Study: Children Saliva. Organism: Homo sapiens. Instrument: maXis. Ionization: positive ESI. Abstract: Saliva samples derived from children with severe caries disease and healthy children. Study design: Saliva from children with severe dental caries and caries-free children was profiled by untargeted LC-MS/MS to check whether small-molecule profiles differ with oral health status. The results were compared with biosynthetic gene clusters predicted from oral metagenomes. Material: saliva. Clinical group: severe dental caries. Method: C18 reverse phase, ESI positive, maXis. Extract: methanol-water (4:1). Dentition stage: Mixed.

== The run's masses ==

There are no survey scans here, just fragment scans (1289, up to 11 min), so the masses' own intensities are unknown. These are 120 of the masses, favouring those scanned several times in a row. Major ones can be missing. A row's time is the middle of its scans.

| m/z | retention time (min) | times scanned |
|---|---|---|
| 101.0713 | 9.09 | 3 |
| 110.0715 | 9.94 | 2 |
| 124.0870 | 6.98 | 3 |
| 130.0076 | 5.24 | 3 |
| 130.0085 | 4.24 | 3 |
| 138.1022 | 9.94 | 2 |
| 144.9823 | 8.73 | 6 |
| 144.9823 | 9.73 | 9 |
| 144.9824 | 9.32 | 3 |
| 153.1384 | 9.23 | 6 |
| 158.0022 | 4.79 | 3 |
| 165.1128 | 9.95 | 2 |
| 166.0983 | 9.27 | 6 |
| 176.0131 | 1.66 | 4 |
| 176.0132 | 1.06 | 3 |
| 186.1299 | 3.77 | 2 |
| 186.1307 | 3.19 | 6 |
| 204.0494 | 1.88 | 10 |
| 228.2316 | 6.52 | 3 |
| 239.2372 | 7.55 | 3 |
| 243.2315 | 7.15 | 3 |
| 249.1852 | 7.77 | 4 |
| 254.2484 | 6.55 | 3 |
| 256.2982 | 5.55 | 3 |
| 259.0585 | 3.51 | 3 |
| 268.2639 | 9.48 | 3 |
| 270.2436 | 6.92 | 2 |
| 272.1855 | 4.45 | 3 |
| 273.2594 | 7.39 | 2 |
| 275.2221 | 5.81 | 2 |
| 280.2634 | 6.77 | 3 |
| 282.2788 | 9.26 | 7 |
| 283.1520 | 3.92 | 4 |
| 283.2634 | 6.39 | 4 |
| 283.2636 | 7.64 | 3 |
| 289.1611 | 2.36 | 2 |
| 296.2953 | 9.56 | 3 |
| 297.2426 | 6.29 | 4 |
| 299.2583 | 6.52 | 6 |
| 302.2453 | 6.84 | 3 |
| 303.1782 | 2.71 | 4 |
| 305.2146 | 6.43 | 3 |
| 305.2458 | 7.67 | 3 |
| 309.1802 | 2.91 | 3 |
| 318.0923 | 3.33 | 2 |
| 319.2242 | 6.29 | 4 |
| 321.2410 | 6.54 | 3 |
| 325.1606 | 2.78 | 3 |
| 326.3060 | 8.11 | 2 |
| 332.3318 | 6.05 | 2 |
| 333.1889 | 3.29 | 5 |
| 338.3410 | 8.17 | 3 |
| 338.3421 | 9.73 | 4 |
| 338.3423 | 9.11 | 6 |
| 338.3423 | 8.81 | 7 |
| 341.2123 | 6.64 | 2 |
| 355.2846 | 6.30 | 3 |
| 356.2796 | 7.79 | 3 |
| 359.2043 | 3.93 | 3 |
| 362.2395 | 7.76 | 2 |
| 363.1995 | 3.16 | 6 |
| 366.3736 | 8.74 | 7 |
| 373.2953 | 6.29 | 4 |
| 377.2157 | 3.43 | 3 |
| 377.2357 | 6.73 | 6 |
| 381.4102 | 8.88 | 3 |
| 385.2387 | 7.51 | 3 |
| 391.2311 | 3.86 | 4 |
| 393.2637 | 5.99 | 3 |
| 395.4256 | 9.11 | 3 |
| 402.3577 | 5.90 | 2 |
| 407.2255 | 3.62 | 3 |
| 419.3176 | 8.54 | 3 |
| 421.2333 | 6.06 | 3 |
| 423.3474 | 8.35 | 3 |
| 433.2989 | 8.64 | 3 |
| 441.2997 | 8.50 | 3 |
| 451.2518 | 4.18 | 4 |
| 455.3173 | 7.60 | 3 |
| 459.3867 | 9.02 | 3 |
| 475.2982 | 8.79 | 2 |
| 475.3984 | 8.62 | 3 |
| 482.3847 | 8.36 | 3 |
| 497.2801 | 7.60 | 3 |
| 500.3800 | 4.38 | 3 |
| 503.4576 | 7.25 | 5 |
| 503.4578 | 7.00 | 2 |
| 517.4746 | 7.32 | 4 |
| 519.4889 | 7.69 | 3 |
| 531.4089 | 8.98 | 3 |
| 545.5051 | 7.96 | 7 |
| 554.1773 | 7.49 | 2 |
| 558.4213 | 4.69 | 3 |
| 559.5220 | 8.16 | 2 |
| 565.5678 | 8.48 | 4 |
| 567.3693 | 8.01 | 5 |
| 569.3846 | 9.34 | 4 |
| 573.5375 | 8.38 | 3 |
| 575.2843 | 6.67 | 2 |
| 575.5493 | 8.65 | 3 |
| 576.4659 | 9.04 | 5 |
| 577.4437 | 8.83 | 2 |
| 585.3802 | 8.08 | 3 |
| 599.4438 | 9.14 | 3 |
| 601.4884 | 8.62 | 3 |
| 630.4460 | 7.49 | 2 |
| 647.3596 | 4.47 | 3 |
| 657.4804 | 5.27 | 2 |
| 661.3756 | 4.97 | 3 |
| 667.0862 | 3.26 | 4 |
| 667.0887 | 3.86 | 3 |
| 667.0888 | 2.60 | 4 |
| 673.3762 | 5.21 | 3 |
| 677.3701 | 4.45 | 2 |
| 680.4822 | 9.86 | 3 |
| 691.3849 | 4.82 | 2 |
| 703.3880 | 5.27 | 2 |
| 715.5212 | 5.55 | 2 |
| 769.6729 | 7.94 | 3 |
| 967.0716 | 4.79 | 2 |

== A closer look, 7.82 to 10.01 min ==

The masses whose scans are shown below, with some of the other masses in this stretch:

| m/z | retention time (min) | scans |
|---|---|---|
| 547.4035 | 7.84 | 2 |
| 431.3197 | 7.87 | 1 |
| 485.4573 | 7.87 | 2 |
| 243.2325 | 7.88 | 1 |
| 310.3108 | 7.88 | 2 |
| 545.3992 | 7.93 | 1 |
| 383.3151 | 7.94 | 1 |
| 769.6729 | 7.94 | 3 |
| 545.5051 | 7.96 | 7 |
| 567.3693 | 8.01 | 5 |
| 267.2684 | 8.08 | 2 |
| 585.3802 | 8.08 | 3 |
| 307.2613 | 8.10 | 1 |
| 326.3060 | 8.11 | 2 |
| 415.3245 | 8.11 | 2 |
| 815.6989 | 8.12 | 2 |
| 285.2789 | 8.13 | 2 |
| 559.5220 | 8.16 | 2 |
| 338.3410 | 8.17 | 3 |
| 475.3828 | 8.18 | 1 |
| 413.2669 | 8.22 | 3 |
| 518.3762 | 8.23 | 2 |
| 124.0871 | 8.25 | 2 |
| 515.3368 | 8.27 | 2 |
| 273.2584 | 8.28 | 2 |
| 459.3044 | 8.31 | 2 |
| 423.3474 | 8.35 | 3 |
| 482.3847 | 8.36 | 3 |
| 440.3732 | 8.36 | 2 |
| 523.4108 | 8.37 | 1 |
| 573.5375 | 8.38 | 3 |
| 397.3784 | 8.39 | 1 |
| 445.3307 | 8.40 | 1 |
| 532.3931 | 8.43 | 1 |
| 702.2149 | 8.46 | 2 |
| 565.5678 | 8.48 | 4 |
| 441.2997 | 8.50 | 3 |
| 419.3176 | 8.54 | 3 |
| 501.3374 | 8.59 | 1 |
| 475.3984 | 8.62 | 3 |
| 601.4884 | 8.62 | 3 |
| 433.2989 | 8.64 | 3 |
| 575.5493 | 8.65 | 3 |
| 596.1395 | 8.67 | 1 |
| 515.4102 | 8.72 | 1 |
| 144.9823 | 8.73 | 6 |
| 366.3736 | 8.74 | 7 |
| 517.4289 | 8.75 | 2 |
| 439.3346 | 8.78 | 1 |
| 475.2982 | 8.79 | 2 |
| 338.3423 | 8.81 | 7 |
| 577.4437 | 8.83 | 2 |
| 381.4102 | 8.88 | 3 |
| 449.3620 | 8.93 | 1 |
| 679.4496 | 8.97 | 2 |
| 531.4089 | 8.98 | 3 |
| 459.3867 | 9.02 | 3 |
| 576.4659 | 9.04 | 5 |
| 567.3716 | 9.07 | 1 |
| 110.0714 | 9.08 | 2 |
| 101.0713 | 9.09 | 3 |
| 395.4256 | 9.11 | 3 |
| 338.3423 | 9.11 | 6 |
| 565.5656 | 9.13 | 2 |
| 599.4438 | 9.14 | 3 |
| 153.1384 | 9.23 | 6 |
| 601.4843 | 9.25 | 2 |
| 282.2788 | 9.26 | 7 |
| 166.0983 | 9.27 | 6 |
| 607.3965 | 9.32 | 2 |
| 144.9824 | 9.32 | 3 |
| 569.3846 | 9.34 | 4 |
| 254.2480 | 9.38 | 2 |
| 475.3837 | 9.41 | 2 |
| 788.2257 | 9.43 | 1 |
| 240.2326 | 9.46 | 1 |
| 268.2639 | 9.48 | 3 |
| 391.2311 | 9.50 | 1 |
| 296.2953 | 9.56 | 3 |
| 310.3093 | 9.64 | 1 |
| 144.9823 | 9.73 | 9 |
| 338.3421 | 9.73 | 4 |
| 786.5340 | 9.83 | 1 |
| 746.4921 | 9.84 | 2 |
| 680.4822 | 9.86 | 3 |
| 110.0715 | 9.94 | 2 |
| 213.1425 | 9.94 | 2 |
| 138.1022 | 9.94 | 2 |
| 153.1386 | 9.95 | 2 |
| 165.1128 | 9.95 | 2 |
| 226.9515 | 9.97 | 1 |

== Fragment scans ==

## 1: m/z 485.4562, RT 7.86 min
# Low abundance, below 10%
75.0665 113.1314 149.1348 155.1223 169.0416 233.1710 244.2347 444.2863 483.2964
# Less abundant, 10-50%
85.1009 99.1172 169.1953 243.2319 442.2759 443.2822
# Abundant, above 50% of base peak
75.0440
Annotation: The ion is C30H61O4+. (p = 0.99).
Peaks: 243.2319: C15H31O2+; 169.1953: C12H25+; 113.1314: C8H17+; 99.1172: C7H15+; 85.1009: C6H13+; 75.0440: C3H7O2+
Structure candidates for C15H30O2 [2M+H]+, most likely first: Dodecyl propionate, CCCCCCCCCCCCOC(=O)CC 23%; 2,5,7,7-tetramethyloctyl propanoate, CCC(=O)OCC(C)CCC(C)CC(C)(C)C 6%; CCCCCC(CCCCC)COC(=O)CC (in silico) 3%; 2-butyloctyl propanoate, CCCCCCC(CCCC)COC(=O)CC (in silico) 3%; something else 65%

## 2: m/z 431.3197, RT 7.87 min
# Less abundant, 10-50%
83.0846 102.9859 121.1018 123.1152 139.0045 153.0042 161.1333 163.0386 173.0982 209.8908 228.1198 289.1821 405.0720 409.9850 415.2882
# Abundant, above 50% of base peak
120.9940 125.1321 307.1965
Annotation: By mass alone: 161.1333 C12H17+, 125.1321 C9H17+, 121.1018 C9H13+, 83.0846 C6H11+.

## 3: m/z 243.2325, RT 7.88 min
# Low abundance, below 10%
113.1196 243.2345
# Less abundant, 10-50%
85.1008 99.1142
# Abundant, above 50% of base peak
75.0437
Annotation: The ion is C15H31O2+. (p = 1.00).
Peaks: 243.2345: precursor; 85.1008: C6H13+; 75.0437: C3H7O2+
Structure candidates for C15H30O2 [M+H]+, most likely first: Dodecyl propionate, CCCCCCCCCCCCOC(=O)CC 29%; something else 71%

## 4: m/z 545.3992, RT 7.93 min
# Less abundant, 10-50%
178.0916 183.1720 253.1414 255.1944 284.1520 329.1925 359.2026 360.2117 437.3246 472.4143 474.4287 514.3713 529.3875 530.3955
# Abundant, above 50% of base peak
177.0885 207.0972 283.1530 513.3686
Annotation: No confident match or formula.

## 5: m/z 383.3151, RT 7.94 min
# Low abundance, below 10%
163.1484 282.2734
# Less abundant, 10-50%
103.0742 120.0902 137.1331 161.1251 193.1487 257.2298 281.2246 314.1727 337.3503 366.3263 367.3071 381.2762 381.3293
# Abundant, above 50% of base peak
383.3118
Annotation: By mass alone: 163.1484 C12H19+, 137.1331 C10H17+.

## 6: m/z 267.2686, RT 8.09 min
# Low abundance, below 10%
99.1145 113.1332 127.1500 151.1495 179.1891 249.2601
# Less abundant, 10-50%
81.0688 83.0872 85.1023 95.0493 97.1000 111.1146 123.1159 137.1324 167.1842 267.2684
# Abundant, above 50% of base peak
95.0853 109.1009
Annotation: The ion is C18H35O+. (p = 1.00).
Peaks: 267.2684: precursor; 137.1324: C10H17+; 123.1159: C9H15+; 113.1332: C8H17+; 109.1009: C8H13+; 97.1000: C7H13+; 95.0853: C7H11+; 81.0688: C6H9+
Structure candidates for C18H36O2 [M+H-H2O]+, most likely first: stearic acid, CCCCCCCCCCCCCCCCCC(=O)O 10%; something else 90%

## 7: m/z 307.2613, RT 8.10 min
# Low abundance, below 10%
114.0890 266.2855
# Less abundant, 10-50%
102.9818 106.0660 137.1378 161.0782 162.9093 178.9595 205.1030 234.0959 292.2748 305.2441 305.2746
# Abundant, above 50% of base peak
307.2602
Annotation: The ion is C18H36NaO2+. Another ion of the same compound would help confirm this. Much of the strong signal is not assigned to this ion.

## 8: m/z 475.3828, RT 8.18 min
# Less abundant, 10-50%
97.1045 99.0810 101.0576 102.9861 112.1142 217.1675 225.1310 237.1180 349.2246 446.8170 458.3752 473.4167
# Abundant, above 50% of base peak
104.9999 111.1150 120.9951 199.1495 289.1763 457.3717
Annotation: Neutral losses: H2O to 457.3717. By mass alone: 99.0810 C6H11O+.

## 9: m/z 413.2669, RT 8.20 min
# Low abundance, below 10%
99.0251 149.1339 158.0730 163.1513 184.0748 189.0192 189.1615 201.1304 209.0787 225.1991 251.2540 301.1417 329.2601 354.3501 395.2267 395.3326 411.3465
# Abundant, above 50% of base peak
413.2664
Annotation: Tentative composition C24H38NaO4+.

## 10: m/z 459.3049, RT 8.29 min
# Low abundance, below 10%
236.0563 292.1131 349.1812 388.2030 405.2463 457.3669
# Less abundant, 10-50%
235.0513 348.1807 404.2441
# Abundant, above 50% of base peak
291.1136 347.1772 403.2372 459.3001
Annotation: Tentative composition C30H39N2O2+. Possibly formed in the source. (p = 0.73).
Peaks: 459.3001: precursor; 404.2441: C26H32N2O2+•; 403.2372: C26H31N2O2+; 347.1772: C22H23N2O2+; 291.1136: C18H15N2O2+

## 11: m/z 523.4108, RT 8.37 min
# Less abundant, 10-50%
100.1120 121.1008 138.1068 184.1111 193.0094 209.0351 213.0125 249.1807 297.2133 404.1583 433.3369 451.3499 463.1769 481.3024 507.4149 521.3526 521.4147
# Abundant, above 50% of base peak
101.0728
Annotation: Tentative composition C30H55N2O5+. Another ion of the same compound would help confirm this. Much of the strong signal is not assigned to this ion.

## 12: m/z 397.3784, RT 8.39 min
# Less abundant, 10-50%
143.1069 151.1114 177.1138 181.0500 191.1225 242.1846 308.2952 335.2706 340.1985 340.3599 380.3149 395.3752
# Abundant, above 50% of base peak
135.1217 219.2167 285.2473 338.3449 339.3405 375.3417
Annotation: Tentative composition C24H49N2O2+. A better scan would help confirm this. Much of the strong signal is not assigned to this ion.

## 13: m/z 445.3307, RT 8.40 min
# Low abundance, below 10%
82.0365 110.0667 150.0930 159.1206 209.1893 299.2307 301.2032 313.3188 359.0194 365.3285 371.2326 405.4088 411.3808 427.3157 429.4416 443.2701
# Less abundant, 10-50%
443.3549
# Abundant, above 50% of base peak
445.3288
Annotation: Tentative composition C26H46NaO4+. Another ion of the same compound would help confirm this.

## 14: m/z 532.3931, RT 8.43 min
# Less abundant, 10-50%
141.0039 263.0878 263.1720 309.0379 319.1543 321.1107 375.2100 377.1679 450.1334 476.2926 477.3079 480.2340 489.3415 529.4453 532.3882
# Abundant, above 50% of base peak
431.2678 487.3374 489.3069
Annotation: The ion is C32H55NO3P+. A better scan would help confirm this.

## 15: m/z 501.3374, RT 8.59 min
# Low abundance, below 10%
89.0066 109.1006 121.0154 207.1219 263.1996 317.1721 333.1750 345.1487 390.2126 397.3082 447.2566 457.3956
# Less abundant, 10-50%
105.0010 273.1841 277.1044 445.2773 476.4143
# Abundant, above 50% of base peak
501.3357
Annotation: By mass alone: 109.1006 C8H13+.

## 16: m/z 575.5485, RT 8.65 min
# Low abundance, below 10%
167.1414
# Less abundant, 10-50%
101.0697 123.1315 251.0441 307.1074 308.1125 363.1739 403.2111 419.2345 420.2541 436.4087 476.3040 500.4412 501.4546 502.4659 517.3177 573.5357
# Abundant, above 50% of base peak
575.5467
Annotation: By mass alone: 101.0697 C4H9N2O+.

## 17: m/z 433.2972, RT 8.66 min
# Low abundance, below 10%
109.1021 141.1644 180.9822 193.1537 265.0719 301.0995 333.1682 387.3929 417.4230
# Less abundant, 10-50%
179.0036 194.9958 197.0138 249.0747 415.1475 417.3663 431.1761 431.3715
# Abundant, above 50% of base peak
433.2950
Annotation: By mass alone: 141.1644 C10H21+, 109.1021 C8H13+.

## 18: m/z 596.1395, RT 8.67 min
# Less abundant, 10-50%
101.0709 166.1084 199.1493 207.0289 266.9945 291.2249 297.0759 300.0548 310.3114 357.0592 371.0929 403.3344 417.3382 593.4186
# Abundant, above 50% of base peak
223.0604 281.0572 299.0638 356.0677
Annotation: By mass alone: 101.0709 C4H9N2O+.

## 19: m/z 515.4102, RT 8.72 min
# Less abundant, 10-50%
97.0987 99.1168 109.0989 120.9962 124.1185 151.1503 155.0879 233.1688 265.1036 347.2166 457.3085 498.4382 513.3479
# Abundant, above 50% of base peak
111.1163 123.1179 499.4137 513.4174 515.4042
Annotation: By mass alone: 123.1179 C9H15+, 111.1163 C8H15+, 99.1168 C7H15+.

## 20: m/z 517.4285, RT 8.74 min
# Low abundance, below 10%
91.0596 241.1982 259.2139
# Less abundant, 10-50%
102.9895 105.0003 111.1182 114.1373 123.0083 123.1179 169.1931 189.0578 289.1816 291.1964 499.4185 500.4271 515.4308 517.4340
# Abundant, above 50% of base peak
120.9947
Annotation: Tentative composition C33H57O4+. A better scan would help confirm this.

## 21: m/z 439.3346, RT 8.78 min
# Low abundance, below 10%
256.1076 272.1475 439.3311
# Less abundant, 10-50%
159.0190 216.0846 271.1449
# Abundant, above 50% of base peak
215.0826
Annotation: C26H48O3P+; most likely C26H47O3P as [M+H]+. No structure assigned. (p = 0.98). Likely class: Benzene and substituted derivatives.
Peaks: 439.3311: precursor; 271.1449: C14H24O3P+; 215.0826: C10H16O3P+
Structure candidates for C26H47O3P [M+H]+, most likely first: (2,4-ditert-butylphenyl) dodecyl hydrogen phosphite, CCCCCCCCCCCCOP(O)Oc1ccc(C(C)(C)C)cc1C(C)(C)C 46%; [dodecoxy(octoxy)phosphoryl]benzene, CCCCCCCCCCCCOP(=O)(OCCCCCCCC)c1ccccc1 4%; something else 50%

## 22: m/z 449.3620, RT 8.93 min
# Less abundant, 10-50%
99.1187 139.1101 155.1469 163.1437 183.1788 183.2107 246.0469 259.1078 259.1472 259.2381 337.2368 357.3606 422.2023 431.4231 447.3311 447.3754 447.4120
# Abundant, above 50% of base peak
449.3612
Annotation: Tentative composition C26H50NaO4+. Another ion of the same compound would help confirm this. Much of the strong signal is not assigned to this ion.

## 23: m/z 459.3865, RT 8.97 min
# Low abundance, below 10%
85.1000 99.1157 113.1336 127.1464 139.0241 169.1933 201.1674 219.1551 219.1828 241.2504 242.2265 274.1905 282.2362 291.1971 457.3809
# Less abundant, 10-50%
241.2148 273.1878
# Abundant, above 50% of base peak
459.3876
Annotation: Tentative composition C27H55O3S+. (p = 0.70).
Peaks: 291.1971: C15H31O3S+; 273.1878: C15H29O2S+; 241.2148: C15H29O2+; 201.1674: C12H25S+; 99.1157: C7H15+; 85.1000: C6H13+
Structure candidates for C27H54O3S [M+H]+, most likely first: CCCCCCCCCCCCOC(=O)CCS(=O)CCCCCCCCCCCC (in silico) 13%; something else 87%

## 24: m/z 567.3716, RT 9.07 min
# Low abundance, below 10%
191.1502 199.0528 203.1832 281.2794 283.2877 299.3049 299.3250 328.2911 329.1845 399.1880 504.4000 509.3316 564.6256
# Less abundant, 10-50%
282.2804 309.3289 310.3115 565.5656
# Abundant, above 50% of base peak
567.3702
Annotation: Tentative composition C28H55O11+. This spectrum alone may not be enough to confirm it. Much of the strong signal is not assigned to this ion.

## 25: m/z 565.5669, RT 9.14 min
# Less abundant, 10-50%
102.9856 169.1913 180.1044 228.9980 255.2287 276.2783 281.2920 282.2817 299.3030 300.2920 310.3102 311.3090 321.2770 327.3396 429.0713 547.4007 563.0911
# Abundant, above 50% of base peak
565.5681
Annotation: The ion is C36H73N2O2+. A better scan would help confirm this.

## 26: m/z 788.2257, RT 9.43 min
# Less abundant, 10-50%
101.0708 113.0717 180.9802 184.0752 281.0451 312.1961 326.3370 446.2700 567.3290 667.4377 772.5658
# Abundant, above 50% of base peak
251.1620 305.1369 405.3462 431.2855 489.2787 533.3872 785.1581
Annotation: By mass alone: 113.0717 C5H9N2O+, 101.0708 C4H9N2O+.

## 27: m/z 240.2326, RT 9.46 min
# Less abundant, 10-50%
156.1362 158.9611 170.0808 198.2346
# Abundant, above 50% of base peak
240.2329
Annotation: Tentative composition C15H30NO+.

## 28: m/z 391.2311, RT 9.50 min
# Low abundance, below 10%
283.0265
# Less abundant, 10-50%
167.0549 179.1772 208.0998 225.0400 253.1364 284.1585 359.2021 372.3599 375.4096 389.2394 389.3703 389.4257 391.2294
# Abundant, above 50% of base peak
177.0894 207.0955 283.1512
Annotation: [M+H]+ of C15H30N6O6. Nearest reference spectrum Hexa(methoxymethyl)melamine, C(OC)N(COC)c1nc(N(COC)COC)nc(N(COC)COC)n1; the fit is partial, so an isomer is as likely. Class: Organonitrogen compounds.
Peaks: 391.2294: precursor; 359.2021: C14H27N6O5+; 283.1512: C13H21N3O4+•

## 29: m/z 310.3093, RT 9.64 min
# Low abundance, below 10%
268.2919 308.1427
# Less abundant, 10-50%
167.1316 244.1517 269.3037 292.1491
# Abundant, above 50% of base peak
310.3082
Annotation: Tentative composition C20H40NO+. A better scan would help confirm this.

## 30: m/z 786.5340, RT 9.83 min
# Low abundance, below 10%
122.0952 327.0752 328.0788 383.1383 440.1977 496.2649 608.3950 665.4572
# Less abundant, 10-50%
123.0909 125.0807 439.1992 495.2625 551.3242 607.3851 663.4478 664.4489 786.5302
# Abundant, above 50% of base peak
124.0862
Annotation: By mass alone: 124.0862 C6H10N3+, 123.0909 C7H11N2+.

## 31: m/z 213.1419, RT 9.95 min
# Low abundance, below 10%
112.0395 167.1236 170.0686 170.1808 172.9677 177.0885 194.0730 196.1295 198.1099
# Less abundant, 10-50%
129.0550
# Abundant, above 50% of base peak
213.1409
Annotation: Not annotated.

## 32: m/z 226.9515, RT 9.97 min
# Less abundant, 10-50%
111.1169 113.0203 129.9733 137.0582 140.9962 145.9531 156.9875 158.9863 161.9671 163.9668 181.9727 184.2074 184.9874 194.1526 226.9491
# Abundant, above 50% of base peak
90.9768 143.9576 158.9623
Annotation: Reads as salt cluster ion. A better scan would help confirm this. (p = 0.95)

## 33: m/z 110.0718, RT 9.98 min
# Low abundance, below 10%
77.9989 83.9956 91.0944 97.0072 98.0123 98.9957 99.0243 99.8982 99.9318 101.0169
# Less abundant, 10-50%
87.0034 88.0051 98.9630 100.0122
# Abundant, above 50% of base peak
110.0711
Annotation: Tentative composition C5H8N3+. A better scan would help confirm this.

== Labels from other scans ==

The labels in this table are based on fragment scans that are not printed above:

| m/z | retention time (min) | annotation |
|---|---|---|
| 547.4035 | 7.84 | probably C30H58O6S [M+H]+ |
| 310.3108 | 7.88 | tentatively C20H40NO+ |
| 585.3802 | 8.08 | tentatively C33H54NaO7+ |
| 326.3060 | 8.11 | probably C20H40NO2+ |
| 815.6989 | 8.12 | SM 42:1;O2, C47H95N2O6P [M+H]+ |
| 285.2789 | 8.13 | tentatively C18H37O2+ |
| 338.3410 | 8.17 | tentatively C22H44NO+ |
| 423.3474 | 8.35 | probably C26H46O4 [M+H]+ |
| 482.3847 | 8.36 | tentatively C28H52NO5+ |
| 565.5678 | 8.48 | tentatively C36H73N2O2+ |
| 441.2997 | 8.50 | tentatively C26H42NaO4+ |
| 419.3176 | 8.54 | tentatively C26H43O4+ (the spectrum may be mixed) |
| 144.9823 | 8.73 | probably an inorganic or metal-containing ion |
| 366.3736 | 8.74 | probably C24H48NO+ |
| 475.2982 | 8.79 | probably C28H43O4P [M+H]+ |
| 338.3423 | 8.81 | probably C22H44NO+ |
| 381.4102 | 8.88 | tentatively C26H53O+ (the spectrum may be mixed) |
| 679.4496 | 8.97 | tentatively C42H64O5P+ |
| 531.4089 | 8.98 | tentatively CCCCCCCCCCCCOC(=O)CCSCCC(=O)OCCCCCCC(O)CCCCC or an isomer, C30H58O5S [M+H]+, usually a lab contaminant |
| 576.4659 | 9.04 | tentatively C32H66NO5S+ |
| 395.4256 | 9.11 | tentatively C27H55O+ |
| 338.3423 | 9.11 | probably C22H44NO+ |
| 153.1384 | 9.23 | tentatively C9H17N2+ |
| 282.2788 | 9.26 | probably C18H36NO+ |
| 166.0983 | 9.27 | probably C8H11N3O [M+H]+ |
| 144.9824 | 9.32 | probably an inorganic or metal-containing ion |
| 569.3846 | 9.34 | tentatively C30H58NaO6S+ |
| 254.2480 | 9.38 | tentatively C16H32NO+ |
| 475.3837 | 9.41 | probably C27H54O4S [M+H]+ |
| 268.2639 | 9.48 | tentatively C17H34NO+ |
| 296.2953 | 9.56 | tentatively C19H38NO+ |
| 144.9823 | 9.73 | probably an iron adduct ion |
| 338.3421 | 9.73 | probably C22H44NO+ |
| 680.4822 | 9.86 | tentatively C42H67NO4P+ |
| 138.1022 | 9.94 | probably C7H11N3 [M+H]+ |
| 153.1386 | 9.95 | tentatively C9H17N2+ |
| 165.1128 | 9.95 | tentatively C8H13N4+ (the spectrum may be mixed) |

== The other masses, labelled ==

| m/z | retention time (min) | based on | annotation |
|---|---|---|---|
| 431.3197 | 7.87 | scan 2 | unassigned |
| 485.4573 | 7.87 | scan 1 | C30H61O4+ |
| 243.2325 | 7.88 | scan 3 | C15H31O2+ |
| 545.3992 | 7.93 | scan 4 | unassigned |
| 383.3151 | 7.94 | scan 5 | unassigned |
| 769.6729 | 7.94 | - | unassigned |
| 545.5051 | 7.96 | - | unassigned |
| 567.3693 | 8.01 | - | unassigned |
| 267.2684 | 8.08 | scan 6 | C18H35O+ |
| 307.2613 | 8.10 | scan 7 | probably C18H36NaO2+ (the spectrum may be mixed) |
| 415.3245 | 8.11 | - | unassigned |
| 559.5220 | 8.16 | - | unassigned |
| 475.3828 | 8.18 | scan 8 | unassigned |
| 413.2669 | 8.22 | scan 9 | tentatively C24H38NaO4+ |
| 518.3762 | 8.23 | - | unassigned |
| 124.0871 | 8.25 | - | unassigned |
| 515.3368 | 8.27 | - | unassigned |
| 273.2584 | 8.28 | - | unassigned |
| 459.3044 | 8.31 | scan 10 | tentatively C30H39N2O2+ |
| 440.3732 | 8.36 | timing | probably [M+NH4]+ of the molecule that gives 423.3474 (C26H46O4) |
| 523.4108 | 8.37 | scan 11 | tentatively C30H55N2O5+ (the spectrum may be mixed) |
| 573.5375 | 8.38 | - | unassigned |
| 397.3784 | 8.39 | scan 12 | tentatively C24H49N2O2+ (the spectrum may be mixed) |
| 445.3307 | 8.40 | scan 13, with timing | probably [M+Na]+ of the molecule that gives 423.3474 (C26H46O4) |
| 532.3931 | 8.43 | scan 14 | probably C32H55NO3P+ |
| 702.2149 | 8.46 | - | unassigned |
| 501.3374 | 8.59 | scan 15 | unassigned |
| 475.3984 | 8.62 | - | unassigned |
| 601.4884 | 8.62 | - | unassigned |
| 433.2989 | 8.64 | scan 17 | unassigned |
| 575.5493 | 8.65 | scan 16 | unassigned |
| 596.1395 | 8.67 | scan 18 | unassigned |
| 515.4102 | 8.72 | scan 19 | unassigned |
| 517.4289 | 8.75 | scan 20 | tentatively C33H57O4+ |
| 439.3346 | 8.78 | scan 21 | probably C26H47O3P [M+H]+ |
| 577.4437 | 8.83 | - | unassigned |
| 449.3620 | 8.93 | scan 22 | tentatively C26H50NaO4+ (the spectrum may be mixed) |
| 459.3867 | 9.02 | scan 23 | tentatively C27H55O3S+ |
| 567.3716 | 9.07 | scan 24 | tentatively C28H55O11+ (the spectrum may be mixed) |
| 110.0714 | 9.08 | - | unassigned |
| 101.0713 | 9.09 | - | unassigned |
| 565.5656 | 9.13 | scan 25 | probably C36H73N2O2+ |
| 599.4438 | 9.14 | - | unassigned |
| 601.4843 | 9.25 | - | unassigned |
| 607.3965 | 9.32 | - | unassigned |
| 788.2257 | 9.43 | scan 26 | unassigned |
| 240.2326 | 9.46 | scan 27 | tentatively C15H30NO+ |
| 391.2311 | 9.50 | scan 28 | tentatively Hexa(methoxymethyl)melamine or an isomer, C15H30N6O6 [M+H]+, usually a lab contaminant |
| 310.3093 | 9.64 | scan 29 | tentatively C20H40NO+ |
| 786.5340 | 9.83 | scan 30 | unassigned |
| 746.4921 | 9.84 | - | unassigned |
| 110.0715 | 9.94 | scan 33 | tentatively C5H8N3+ |
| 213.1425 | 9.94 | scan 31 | unassigned |
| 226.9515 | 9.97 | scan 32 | probably a salt cluster ion |

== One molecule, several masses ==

- At 8.35 min, 3 masses probably come from one molecule, C26H46O4: 423.3474 [M+H]+, 445.3307 [M+Na]+ and 440.3732 [M+NH4]+.